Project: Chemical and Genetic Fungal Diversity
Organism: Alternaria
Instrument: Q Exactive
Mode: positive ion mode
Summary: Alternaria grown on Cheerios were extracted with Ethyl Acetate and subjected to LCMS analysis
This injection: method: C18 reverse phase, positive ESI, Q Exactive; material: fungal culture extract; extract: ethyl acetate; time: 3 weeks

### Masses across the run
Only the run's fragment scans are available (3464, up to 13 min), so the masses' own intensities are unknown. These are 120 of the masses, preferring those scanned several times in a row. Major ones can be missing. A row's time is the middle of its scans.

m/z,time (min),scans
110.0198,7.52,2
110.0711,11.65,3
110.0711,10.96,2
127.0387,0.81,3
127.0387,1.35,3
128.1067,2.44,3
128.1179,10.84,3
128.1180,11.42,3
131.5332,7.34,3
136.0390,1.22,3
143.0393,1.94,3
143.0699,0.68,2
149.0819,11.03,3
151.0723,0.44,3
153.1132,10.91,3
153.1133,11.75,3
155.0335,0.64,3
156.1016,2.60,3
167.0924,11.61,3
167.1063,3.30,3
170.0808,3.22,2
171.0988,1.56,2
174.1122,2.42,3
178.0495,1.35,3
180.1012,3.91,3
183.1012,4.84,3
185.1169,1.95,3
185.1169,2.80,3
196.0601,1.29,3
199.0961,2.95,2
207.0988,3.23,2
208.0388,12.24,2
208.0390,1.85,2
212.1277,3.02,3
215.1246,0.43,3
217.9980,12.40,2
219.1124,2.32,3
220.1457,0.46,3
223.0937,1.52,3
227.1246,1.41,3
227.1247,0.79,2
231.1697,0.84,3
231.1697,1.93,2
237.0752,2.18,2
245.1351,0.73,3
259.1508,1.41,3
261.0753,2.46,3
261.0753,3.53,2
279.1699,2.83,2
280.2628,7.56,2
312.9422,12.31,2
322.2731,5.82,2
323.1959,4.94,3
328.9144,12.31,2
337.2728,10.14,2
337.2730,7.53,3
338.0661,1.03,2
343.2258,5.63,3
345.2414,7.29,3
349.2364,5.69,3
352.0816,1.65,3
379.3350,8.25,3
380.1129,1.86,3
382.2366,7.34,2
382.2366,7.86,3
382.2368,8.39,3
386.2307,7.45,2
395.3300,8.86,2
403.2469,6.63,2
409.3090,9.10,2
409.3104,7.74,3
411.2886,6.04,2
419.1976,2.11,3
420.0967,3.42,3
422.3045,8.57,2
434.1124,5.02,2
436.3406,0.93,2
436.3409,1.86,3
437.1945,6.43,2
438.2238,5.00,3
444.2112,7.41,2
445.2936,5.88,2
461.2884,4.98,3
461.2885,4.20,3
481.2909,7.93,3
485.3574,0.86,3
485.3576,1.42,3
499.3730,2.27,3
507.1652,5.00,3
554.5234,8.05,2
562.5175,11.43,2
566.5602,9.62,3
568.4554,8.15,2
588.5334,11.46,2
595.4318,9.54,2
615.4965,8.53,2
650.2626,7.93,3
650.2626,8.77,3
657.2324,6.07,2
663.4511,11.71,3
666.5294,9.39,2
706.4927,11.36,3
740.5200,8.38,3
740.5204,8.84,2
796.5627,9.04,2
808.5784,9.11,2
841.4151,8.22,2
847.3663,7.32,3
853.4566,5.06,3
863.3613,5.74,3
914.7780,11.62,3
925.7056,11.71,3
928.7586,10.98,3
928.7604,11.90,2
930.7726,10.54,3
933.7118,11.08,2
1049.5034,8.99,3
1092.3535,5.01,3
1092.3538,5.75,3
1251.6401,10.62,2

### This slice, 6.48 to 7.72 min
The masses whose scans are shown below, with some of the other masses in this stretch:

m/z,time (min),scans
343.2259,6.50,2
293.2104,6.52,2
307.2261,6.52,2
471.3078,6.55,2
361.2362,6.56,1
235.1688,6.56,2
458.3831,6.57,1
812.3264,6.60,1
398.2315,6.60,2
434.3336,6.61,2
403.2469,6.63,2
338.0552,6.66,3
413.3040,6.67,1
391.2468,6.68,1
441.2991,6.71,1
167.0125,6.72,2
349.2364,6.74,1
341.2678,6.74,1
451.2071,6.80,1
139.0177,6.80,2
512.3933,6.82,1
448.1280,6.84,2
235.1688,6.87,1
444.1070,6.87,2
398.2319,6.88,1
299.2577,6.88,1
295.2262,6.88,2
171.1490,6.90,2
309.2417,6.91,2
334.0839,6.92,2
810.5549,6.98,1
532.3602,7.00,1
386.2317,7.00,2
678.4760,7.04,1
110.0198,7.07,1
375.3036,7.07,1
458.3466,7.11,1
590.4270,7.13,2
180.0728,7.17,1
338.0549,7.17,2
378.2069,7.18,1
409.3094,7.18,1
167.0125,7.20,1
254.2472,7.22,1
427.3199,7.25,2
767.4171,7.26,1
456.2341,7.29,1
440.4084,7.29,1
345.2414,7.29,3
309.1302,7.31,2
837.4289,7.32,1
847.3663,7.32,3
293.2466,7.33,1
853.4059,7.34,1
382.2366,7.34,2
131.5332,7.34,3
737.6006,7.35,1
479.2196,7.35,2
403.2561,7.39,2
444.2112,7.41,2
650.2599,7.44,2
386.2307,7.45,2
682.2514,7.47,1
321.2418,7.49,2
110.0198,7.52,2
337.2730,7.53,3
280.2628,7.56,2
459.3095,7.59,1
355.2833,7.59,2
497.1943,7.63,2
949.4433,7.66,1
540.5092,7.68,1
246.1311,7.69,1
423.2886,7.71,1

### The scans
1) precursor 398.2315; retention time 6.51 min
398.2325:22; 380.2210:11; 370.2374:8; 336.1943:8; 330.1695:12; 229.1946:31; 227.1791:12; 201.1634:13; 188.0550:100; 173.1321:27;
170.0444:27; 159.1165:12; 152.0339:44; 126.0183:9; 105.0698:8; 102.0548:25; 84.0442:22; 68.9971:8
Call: C24H32NO4+; most likely C24H31NO4 as [M+H]+. No structure assigned. Likely class: Pyrrolines.
Peak formulas, by exact mass:
- m/z 68.9971 C3HO2+
- m/z 84.0442 C4H6NO+
- m/z 102.0548 C4H8NO2+
- m/z 105.0698 C8H9+
- m/z 126.0183 C5H4NO3+
- m/z 152.0339 C7H6NO3+
- m/z 159.1165 C12H15+
- m/z 170.0444 C7H8NO4+
- m/z 173.1321 C13H17+
- m/z 201.1634 C15H21+
- m/z 227.1791 C17H23+
- m/z 229.1946 C17H25+
- m/z 330.1695 C19H24NO4+
- m/z 336.1943 C22H26NO2+
- m/z 370.2374 C23H32NO3+
- m/z 380.2210 C24H30NO3+
- m/z 398.2325 precursor
Possible structures for C24H31NO4 [M+H]+ (probability):
- Altercrasin E, CC=CC1C=C2C=CC3CC(C)CCC3C2(C)C(=O)C12C(=O)NC(C(C)O)C2=O (0.15)
- CC=CC=CC1C=CC2CC(C)C=CC2C1(C)C(O)=C1C(=O)NC(C(C)O)C1=O (in silico) (0.10)
- something else (0.75)

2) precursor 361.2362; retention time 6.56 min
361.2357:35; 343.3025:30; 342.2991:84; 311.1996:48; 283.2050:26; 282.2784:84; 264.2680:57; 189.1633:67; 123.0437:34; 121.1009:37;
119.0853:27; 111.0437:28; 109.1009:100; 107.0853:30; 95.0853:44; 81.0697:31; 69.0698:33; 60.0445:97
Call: C22H33O4+; most likely C22H32O4 as [M+H]+. No structure assigned.
Peak formulas, by exact mass:
- m/z 69.0698 C5H9+
- m/z 81.0697 C6H9+
- m/z 95.0853 C7H11+
- m/z 107.0853 C8H11+
- m/z 109.1009 C8H13+
- m/z 111.0437 C6H7O2+
- m/z 119.0853 C9H11+
- m/z 121.1009 C9H13+
- m/z 123.0437 C7H7O2+
- m/z 189.1633 C14H21+
- m/z 283.2050 C20H27O+
- m/z 311.1996 C21H27O2+
- m/z 361.2357 precursor
Possible structures for C22H32O4 [M+H]+ (probability):
- Guignardone Y, COC1CC(O)C2=C(CC3C(C(C)=CCC=C(C)C)CCC3(C)O2)C1=O (0.18)
- something else (0.82)

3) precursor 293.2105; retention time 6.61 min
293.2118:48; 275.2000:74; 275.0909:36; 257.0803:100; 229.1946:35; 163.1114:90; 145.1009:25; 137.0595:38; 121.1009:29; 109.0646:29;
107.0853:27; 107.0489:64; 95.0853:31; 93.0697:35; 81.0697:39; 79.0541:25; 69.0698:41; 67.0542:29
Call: C18H29O3+; most likely C18H28O3 as [M+H]+. No structure assigned.
Peak formulas, by exact mass:
- m/z 67.0542 C5H7+
- m/z 69.0698 C5H9+
- m/z 79.0541 C6H7+
- m/z 81.0697 C6H9+
- m/z 93.0697 C7H9+
- m/z 95.0853 C7H11+
- m/z 107.0489 C7H7O+
- m/z 107.0853 C8H11+
- m/z 109.0646 C7H9O+
- m/z 121.1009 C9H13+
- m/z 137.0595 C8H9O2+
- m/z 145.1009 C11H13+
- m/z 163.1114 C11H15O+
- m/z 229.1946 C17H25+
- m/z 275.2000 C18H27O2+
- m/z 293.2118 precursor
Possible structures for C18H28O3 [M+H]+ (probability):
- 10-OPDA, CCC=CCC1C=CC(=O)C1CCCCCCCC(=O)O (0.07)
- 8-[5-[(E)-hex-1-enyl]furan-2-yl]octanoic acid, CCCCC=Cc1ccc(CCCCCCCC(=O)O)o1 (0.05)
- FA 18:4+1O, CCC=CCC1C(=O)C=CC1CCCCCCCC(=O)O (0.04)
- something else (0.84)

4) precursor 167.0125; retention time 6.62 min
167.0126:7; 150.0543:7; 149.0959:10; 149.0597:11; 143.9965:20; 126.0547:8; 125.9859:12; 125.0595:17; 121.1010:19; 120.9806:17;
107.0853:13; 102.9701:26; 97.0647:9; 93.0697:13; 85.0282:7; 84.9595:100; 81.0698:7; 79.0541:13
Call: Reads as inorganic or metal-containing ion. This scan alone may not settle the call.

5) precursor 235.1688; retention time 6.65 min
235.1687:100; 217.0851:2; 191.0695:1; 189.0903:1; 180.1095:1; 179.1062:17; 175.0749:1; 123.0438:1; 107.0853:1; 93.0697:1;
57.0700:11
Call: Likely 3,5-Ditert-butyl-4-hydroxybenzaldehyde, CC(C)(C)c1cc(C=O)cc(C(C)(C)C)c1O (C15H22O2, [M+H]+).
Peak formulas, by exact mass:
- m/z 57.0700 C4H9+ (piece *C(C)(C)C)
- m/z 123.0438 C7H7O2+
- m/z 179.1062 C11H15O2+ (piece *c1cc(C=O)cc(C(C)(C)C)c1O)
- m/z 235.1687 precursor
Possible structures for C15H22O2 [M+H]+ (probability):
- 3,5-Ditert-butyl-4-hydroxybenzaldehyde, CC(C)(C)c1cc(C=O)cc(C(C)(C)C)c1O (0.87)
- 3,5-Di-tert-butylsalicylaldehyde, CC(C)(C)c1cc(C=O)c(O)c(C(C)(C)C)c1 (0.06)
- something else (0.07)

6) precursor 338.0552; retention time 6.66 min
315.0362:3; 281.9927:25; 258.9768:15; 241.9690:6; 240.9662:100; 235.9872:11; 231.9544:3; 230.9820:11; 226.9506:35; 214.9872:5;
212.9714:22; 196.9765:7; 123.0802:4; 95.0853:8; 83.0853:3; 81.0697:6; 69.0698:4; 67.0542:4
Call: Reads as inorganic or metal-containing ion.

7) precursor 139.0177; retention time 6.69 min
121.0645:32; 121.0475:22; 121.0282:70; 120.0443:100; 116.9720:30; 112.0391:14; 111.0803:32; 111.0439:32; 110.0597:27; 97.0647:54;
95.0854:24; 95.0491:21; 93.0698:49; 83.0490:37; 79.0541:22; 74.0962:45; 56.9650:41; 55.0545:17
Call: Likely calcium adduct ion: CaC4H7N2O+. This scan alone may not settle the call.

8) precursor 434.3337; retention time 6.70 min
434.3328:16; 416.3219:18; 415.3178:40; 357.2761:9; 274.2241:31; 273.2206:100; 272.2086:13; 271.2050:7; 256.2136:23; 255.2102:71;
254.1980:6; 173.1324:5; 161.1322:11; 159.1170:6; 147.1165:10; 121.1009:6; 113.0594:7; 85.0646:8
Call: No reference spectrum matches. Formula: undetermined. Small ions: 173.1324 C13H17+, 161.1322 C12H17+, 147.1165 C11H15+, 121.1009 C9H13+, 113.0594 C6H9O2+, 85.0646 C5H9O+.

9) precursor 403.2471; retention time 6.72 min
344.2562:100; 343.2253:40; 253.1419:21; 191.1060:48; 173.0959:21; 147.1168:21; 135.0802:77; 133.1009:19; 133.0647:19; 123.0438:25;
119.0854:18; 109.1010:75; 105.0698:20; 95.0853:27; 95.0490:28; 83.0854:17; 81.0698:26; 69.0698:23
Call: C24H35O5+; most likely C24H34O5 as [M+H]+. No structure assigned. Likely class: Prenol lipids.
Peak formulas, by exact mass:
- m/z 69.0698 C5H9+
- m/z 81.0698 C6H9+
- m/z 83.0854 C6H11+
- m/z 95.0490 C6H7O+
- m/z 95.0853 C7H11+
- m/z 105.0698 C8H9+
- m/z 109.1010 C8H13+
- m/z 119.0854 C9H11+
- m/z 123.0438 C7H7O2+
- m/z 133.0647 C9H9O+
- m/z 133.1009 C10H13+
- m/z 135.0802 C9H11O+
- m/z 147.1168 C11H15+
- m/z 173.0959 C12H13O+
- m/z 191.1060 C12H15O2+
- m/z 253.1419 C14H21O4+
- m/z 343.2253 C22H31O3+

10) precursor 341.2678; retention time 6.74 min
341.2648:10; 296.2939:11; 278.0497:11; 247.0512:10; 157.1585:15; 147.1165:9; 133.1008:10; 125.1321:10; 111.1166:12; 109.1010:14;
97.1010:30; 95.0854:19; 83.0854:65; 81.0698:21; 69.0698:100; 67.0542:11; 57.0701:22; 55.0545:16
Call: C20H37O4+; most likely C20H36O4 as [M+H]+. No structure assigned.
Peak formulas, by exact mass:
- m/z 55.0545 C4H7+
- m/z 57.0701 C4H9+
- m/z 67.0542 C5H7+
- m/z 69.0698 C5H9+
- m/z 81.0698 C6H9+
- m/z 83.0854 C6H11+
- m/z 95.0854 C7H11+
- m/z 97.1010 C7H13+
- m/z 109.1010 C8H13+
- m/z 111.1166 C8H15+
- m/z 125.1321 C9H17+
- m/z 133.1008 C10H13+
- m/z 147.1165 C11H15+
- m/z 157.1585 C10H21O+
- m/z 341.2648 precursor

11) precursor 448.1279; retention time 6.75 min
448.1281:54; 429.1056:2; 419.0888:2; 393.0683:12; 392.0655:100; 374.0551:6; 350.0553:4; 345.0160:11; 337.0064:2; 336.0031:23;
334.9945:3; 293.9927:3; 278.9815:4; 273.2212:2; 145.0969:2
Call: Reads as metal adduct ion.

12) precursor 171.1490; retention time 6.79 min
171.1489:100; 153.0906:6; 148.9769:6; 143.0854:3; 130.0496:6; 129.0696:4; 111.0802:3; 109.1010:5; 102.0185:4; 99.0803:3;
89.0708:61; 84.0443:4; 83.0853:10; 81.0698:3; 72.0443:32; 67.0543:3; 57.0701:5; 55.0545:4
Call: [M+H]+ of C9H18N2O; best candidate, uncertain: 3-Cyclohexyl-1,1-dimethylurea, CN(C)C(=O)NC1CCCCC1.
Peak formulas, by exact mass:
- m/z 55.0545 C4H7+
- m/z 57.0701 C4H9+
- m/z 67.0543 C5H7+
- m/z 72.0443 C3H6NO+
- m/z 81.0698 C6H9+
- m/z 83.0853 C6H11+
- m/z 84.0443 C4H6NO+
- m/z 89.0708 C3H9N2O+
- m/z 99.0803 C6H11O+
- m/z 109.1010 C8H13+
- m/z 111.0802 C7H11O+
- m/z 171.1489 precursor
Possible structures for C9H18N2O [M+H]+ (probability):
- 3-Cyclohexyl-1,1-dimethylurea, CN(C)C(=O)NC1CCCCC1 (0.61)
- something else (0.39)

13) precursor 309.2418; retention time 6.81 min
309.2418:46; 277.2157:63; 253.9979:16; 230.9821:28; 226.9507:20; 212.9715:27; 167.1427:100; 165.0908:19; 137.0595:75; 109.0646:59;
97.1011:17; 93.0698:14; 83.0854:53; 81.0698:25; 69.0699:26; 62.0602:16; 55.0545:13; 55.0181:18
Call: C19H33O3+; most likely C19H32O3 as [M+H]+. No structure assigned.
Peak formulas, by exact mass:
- m/z 55.0181 C3H3O+
- m/z 55.0545 C4H7+
- m/z 69.0699 C5H9+
- m/z 81.0698 C6H9+
- m/z 83.0854 C6H11+
- m/z 93.0698 C7H9+
- m/z 97.1011 C7H13+
- m/z 109.0646 C7H9O+
- m/z 137.0595 C8H9O2+
- m/z 165.0908 C10H13O2+
- m/z 167.1427 C11H19O+
- m/z 277.2157 C18H29O2+
- m/z 309.2418 precursor

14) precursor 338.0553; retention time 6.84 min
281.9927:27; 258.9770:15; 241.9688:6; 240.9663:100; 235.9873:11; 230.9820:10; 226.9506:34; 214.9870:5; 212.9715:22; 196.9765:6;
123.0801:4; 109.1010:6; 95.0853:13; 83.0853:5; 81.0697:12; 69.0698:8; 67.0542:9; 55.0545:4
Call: Reads as inorganic or metal-containing ion.

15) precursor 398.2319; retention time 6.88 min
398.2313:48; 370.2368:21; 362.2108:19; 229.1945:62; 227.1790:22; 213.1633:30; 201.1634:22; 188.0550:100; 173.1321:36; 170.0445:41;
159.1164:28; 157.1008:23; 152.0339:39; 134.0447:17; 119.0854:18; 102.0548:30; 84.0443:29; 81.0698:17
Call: C24H32NO4+; most likely C24H31NO4 as [M+H]+. No structure assigned.
Peak formulas, by exact mass:
- m/z 81.0698 C6H9+
- m/z 84.0443 C4H6NO+
- m/z 102.0548 C4H8NO2+
- m/z 119.0854 C9H11+
- m/z 134.0447 C4H8NO4+
- m/z 152.0339 C7H6NO3+
- m/z 157.1008 C12H13+
- m/z 159.1164 C12H15+
- m/z 170.0445 C7H8NO4+
- m/z 173.1321 C13H17+
- m/z 201.1634 C15H21+
- m/z 213.1633 C16H21+
- m/z 227.1790 C17H23+
- m/z 229.1945 C17H25+
- m/z 362.2108 C24H28NO2+
- m/z 370.2368 C23H32NO3+
- m/z 398.2313 precursor
Possible structures for C24H31NO4 [M+H]+ (probability):
- Altercrasin E, CC=CC1C=C2C=CC3CC(C)CCC3C2(C)C(=O)C12C(=O)NC(C(C)O)C2=O (0.15)
- CC=CC=CC1C=CC2CC(C)C=CC2C1(C)C(O)=C1C(=O)NC(C(C)O)C1=O (in silico) (0.10)
- something else (0.75)

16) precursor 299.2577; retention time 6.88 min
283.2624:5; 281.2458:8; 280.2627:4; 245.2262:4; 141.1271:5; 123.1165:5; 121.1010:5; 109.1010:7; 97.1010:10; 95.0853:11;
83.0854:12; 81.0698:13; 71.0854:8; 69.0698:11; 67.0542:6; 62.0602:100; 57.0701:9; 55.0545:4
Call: C18H35O3+; most likely C18H34O3 as [M+H]+. No structure assigned. Much of the strong signal is not assigned to this ion.

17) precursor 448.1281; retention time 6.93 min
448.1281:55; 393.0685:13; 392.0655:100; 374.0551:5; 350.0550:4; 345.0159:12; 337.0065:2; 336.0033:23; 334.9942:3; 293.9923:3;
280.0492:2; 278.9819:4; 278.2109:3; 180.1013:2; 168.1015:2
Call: Reads as metal adduct ion.

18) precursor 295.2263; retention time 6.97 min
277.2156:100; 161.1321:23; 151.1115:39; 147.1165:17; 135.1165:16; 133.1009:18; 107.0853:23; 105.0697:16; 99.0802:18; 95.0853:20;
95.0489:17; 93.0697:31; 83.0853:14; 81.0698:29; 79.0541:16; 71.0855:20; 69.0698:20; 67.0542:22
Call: Tentatively the lipid FA 18:3;O (C18H30O3, [M+H]+).
Peak formulas, by exact mass:
- m/z 67.0542 C5H7+
- m/z 69.0698 C5H9+
- m/z 71.0855 C5H11+
- m/z 79.0541 C6H7+
- m/z 81.0698 C6H9+
- m/z 83.0853 C6H11+
- m/z 93.0697 C7H9+
- m/z 95.0489 C6H7O+
- m/z 95.0853 C7H11+
- m/z 99.0802 C6H11O+
- m/z 105.0697 C8H9+
- m/z 107.0853 C8H11+
- m/z 133.1009 C10H13+
- m/z 135.1165 C10H15+
- m/z 147.1165 C11H15+
- m/z 151.1115 C10H15O+
- m/z 161.1321 C12H17+
- m/z 277.2156 C18H29O2+

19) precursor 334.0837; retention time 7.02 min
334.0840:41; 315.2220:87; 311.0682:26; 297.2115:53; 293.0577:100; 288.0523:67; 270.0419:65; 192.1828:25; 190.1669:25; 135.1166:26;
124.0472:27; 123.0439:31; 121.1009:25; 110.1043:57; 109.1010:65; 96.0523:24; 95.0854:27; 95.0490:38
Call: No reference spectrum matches. Formula: undetermined. Small ions: 123.0439 C7H7O2+, 121.1009 C9H13+, 109.1010 C8H13+, 95.0854 C7H11+, 95.0490 C6H7O+.

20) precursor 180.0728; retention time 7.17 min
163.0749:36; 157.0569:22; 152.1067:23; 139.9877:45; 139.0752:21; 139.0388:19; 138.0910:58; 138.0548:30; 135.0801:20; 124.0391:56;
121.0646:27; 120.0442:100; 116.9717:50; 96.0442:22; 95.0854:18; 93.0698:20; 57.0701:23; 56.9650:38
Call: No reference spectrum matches. Formula: undetermined. Small ions: 96.0442 C5H6NO+, 57.0701 C4H9+.

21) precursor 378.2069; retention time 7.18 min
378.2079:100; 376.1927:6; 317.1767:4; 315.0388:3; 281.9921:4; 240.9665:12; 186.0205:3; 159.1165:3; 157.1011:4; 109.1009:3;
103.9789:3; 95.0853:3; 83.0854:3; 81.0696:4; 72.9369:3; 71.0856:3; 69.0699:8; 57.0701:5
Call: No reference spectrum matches. Formula: undetermined. Small ions: 159.1165 C12H15+, 157.1011 C12H13+, 109.1009 C8H13+, 95.0853 C7H11+, 83.0854 C6H11+, 81.0696 C6H9+, 71.0856 C5H11+, 69.0699 C5H9+, 57.0701 C4H9+.

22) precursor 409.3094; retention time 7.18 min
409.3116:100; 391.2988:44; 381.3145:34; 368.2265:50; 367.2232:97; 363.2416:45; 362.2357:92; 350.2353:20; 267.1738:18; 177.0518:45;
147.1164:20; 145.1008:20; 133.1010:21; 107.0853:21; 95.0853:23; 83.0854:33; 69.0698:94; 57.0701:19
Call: Ion formula probably C28H41O2+.
Peak formulas, by exact mass:
- m/z 57.0701 C4H9+
- m/z 69.0698 C5H9+
- m/z 83.0854 C6H11+
- m/z 95.0853 C7H11+
- m/z 107.0853 C8H11+
- m/z 133.1010 C10H13+
- m/z 145.1008 C11H13+
- m/z 147.1164 C11H15+
- m/z 267.1738 C19H23O+
- m/z 381.3145 C27H41O+
- m/z 391.2988 C28H39O+
- m/z 409.3116 precursor

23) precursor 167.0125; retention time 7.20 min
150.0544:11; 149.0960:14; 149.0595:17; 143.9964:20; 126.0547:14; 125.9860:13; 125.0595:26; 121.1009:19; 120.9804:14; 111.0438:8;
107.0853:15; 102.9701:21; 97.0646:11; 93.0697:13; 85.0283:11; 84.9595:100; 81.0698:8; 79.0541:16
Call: Likely calcium adduct ion: CaC5H7N2O2+. This scan alone may not settle the call.

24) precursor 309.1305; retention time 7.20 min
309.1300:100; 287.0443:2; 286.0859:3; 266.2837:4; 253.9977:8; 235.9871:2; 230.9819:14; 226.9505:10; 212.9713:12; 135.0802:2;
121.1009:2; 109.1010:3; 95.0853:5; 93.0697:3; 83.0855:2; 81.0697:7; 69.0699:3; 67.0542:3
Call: Ion formula probably C14H22NaO6+. This scan alone may not settle the call.

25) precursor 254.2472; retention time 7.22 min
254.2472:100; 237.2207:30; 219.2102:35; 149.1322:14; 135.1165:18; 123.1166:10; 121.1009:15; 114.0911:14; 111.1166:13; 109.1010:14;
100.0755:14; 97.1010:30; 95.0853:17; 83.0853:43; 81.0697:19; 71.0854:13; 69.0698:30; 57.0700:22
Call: C16H32NO+; most likely C16H31NO as [M+H]+. No structure assigned. Likely class: Fatty Acyls.
Peak formulas, by exact mass:
- m/z 57.0700 C4H9+
- m/z 69.0698 C5H9+
- m/z 71.0854 C5H11+
- m/z 81.0697 C6H9+
- m/z 83.0853 C6H11+
- m/z 95.0853 C7H11+
- m/z 97.1010 C7H13+
- m/z 100.0755 C5H10NO+
- m/z 109.1010 C8H13+
- m/z 111.1166 C8H15+
- m/z 114.0911 C6H12NO+
- m/z 121.1009 C9H13+
- m/z 123.1166 C9H15+
- m/z 135.1165 C10H15+
- m/z 219.2102 C16H27+
- m/z 237.2207 C16H29O+
- m/z 254.2472 precursor

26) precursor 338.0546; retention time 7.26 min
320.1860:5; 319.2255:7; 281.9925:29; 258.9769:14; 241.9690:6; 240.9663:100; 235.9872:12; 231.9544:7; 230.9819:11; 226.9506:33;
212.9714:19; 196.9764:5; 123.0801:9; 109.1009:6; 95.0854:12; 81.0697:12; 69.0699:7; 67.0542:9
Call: Reads as inorganic or metal-containing ion. This scan alone may not settle the call.

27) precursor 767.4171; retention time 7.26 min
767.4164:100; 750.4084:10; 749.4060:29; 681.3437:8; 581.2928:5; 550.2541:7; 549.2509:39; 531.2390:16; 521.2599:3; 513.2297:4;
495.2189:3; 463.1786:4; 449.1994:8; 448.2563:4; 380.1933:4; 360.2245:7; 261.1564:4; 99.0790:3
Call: C39H60N4NaO10+; most likely C39H60N4O10 as [M+Na]+. No structure assigned. Another ion of the same compound would help confirm this.
Peak formulas, by exact mass:
- m/z 261.1564 C13H22N2NaO2+
- m/z 360.2245 C18H31N3NaO3+
- m/z 380.1933 C20H27N3NaO3+
- m/z 448.2563 C25H35N3NaO3+
- m/z 449.1994 C19H30N4NaO7+
- m/z 463.1786 C19H28N4NaO8+
- m/z 513.2297 C24H34N4NaO7+
- m/z 549.2509 C24H38N4NaO9+
- m/z 581.2928 C29H42N4NaO7+
- m/z 681.3437 C34H50N4NaO9+
- m/z 749.4060 C39H58N4NaO9+
- m/z 767.4164 precursor

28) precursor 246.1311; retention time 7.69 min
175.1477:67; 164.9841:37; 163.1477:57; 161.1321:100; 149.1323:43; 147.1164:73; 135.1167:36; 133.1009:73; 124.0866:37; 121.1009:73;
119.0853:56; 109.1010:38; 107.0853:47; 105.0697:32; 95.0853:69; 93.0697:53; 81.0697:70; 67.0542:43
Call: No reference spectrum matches. Tentative formulas, best first: C15H20NS+, score 0.27. Small ions: 161.1321 C12H17+, 147.1164 C11H15+, 135.1167 C10H15+, 133.1009 C10H13+, 124.0866 C6H10N3+, 121.1009 C9H13+, 119.0853 C9H11+, 109.1010 C8H13+, 107.0853 C8H11+, 105.0697 C8H9+, 95.0853 C7H11+, 93.0697 C7H9+, 81.0697 C6H9+, 67.0542 C5H7+.

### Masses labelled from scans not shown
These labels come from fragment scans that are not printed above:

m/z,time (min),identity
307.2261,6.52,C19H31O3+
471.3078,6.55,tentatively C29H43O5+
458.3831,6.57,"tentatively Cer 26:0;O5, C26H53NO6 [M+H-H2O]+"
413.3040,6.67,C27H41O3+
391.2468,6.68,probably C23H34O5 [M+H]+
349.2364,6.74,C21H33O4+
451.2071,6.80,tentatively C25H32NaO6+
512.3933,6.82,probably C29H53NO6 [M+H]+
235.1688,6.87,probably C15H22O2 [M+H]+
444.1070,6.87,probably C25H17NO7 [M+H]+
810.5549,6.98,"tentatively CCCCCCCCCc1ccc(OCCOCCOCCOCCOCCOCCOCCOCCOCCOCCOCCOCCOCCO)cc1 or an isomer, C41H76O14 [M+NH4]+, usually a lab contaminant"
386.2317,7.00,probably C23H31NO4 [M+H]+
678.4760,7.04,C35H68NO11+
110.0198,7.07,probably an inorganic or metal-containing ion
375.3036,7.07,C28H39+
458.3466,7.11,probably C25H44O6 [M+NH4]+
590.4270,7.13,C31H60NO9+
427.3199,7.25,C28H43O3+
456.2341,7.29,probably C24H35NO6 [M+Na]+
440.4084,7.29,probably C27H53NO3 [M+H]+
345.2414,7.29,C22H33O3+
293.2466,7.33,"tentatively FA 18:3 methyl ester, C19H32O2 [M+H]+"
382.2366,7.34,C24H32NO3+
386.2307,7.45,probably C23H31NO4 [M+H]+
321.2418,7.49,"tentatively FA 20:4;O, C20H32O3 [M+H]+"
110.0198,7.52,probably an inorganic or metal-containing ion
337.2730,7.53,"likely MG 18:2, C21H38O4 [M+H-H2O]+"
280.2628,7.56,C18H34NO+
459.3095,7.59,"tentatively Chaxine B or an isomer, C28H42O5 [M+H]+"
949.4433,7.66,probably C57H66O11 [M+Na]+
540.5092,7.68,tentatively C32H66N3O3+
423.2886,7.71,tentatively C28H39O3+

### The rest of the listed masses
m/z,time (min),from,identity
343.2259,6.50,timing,probably [M+H-H2O]+ of the molecule that gives 361.2362 (C22H32O4)
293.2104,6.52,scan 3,probably C18H28O3 [M+H]+
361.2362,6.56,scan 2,probably C22H32O4 [M+H]+
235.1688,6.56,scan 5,"likely 3,5-Ditert-butyl-4-hydroxybenzaldehyde, C15H22O2 [M+H]+, usually a lab contaminant"
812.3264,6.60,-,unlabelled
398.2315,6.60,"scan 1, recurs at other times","probably C24H31NO4 [M+H]+ (perhaps background, or a peak's tail)"
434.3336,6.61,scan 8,unlabelled
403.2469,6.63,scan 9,probably C24H34O5 [M+H]+
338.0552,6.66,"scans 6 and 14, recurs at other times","probably an inorganic or metal-containing ion (perhaps background, or a peak's tail)"
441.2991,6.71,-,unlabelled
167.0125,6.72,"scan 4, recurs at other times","probably an inorganic or metal-containing ion (perhaps background, or a peak's tail)"
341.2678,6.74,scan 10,probably C20H36O4 [M+H]+
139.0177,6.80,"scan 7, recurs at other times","probably a calcium adduct ion (perhaps background, or a peak's tail)"
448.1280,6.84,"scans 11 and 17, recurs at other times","probably a metal adduct ion (perhaps background, or a peak's tail)"
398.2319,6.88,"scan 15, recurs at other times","probably C24H31NO4 [M+H]+ (perhaps background, or a peak's tail)"
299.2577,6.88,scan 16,probably C18H34O3 [M+H]+ (the spectrum may be mixed)
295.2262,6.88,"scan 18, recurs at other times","tentatively FA 18:3;O, C18H30O3 [M+H]+ (perhaps background, or a peak's tail)"
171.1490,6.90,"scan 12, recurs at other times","tentatively 3-Cyclohexyl-1,1-dimethylurea, C9H18N2O [M+H]+ (perhaps background, or a peak's tail)"
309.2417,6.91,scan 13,probably C19H32O3 [M+H]+
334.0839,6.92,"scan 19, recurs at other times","unlabelled (perhaps background, or a peak's tail)"
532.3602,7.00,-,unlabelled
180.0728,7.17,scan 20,unlabelled
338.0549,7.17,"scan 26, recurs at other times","probably an inorganic or metal-containing ion (perhaps background, or a peak's tail)"
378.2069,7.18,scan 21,unlabelled
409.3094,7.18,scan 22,tentatively C28H41O2+
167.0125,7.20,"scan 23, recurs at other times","probably a calcium adduct ion (perhaps background, or a peak's tail)"
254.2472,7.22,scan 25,probably C16H31NO [M+H]+
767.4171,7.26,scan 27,probably C39H60N4O10 [M+Na]+
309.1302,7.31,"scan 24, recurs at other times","tentatively C14H22NaO6+ (perhaps background, or a peak's tail)"
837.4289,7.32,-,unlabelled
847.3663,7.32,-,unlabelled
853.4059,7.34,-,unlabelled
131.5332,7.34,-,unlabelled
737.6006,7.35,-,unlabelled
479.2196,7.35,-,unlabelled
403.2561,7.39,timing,probably [M+NH4]+ of the molecule that gives 386.2307 (C23H31NO4)
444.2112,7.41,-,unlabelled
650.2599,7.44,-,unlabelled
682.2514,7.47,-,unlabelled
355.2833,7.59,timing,probably [M+H]+ of the molecule that gives 337.2730 (likely MG 18:2)
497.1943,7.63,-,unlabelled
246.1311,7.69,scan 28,unlabelled

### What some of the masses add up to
- At 6.56 min, 2 masses probably come from one molecule, C22H32O4: 361.2362 [M+H]+ and 343.2259 [M+H-H2O]+.
- At 7.45 min, 2 masses probably come from one molecule, C23H31NO4: 386.2307 [M+H]+ and 403.2561 [M+NH4]+.
- At 7.53 min, 2 masses probably come from one molecule, likely MG 18:2 (C21H38O4): 337.2730 [M+H-H2O]+ and 355.2833 [M+H]+.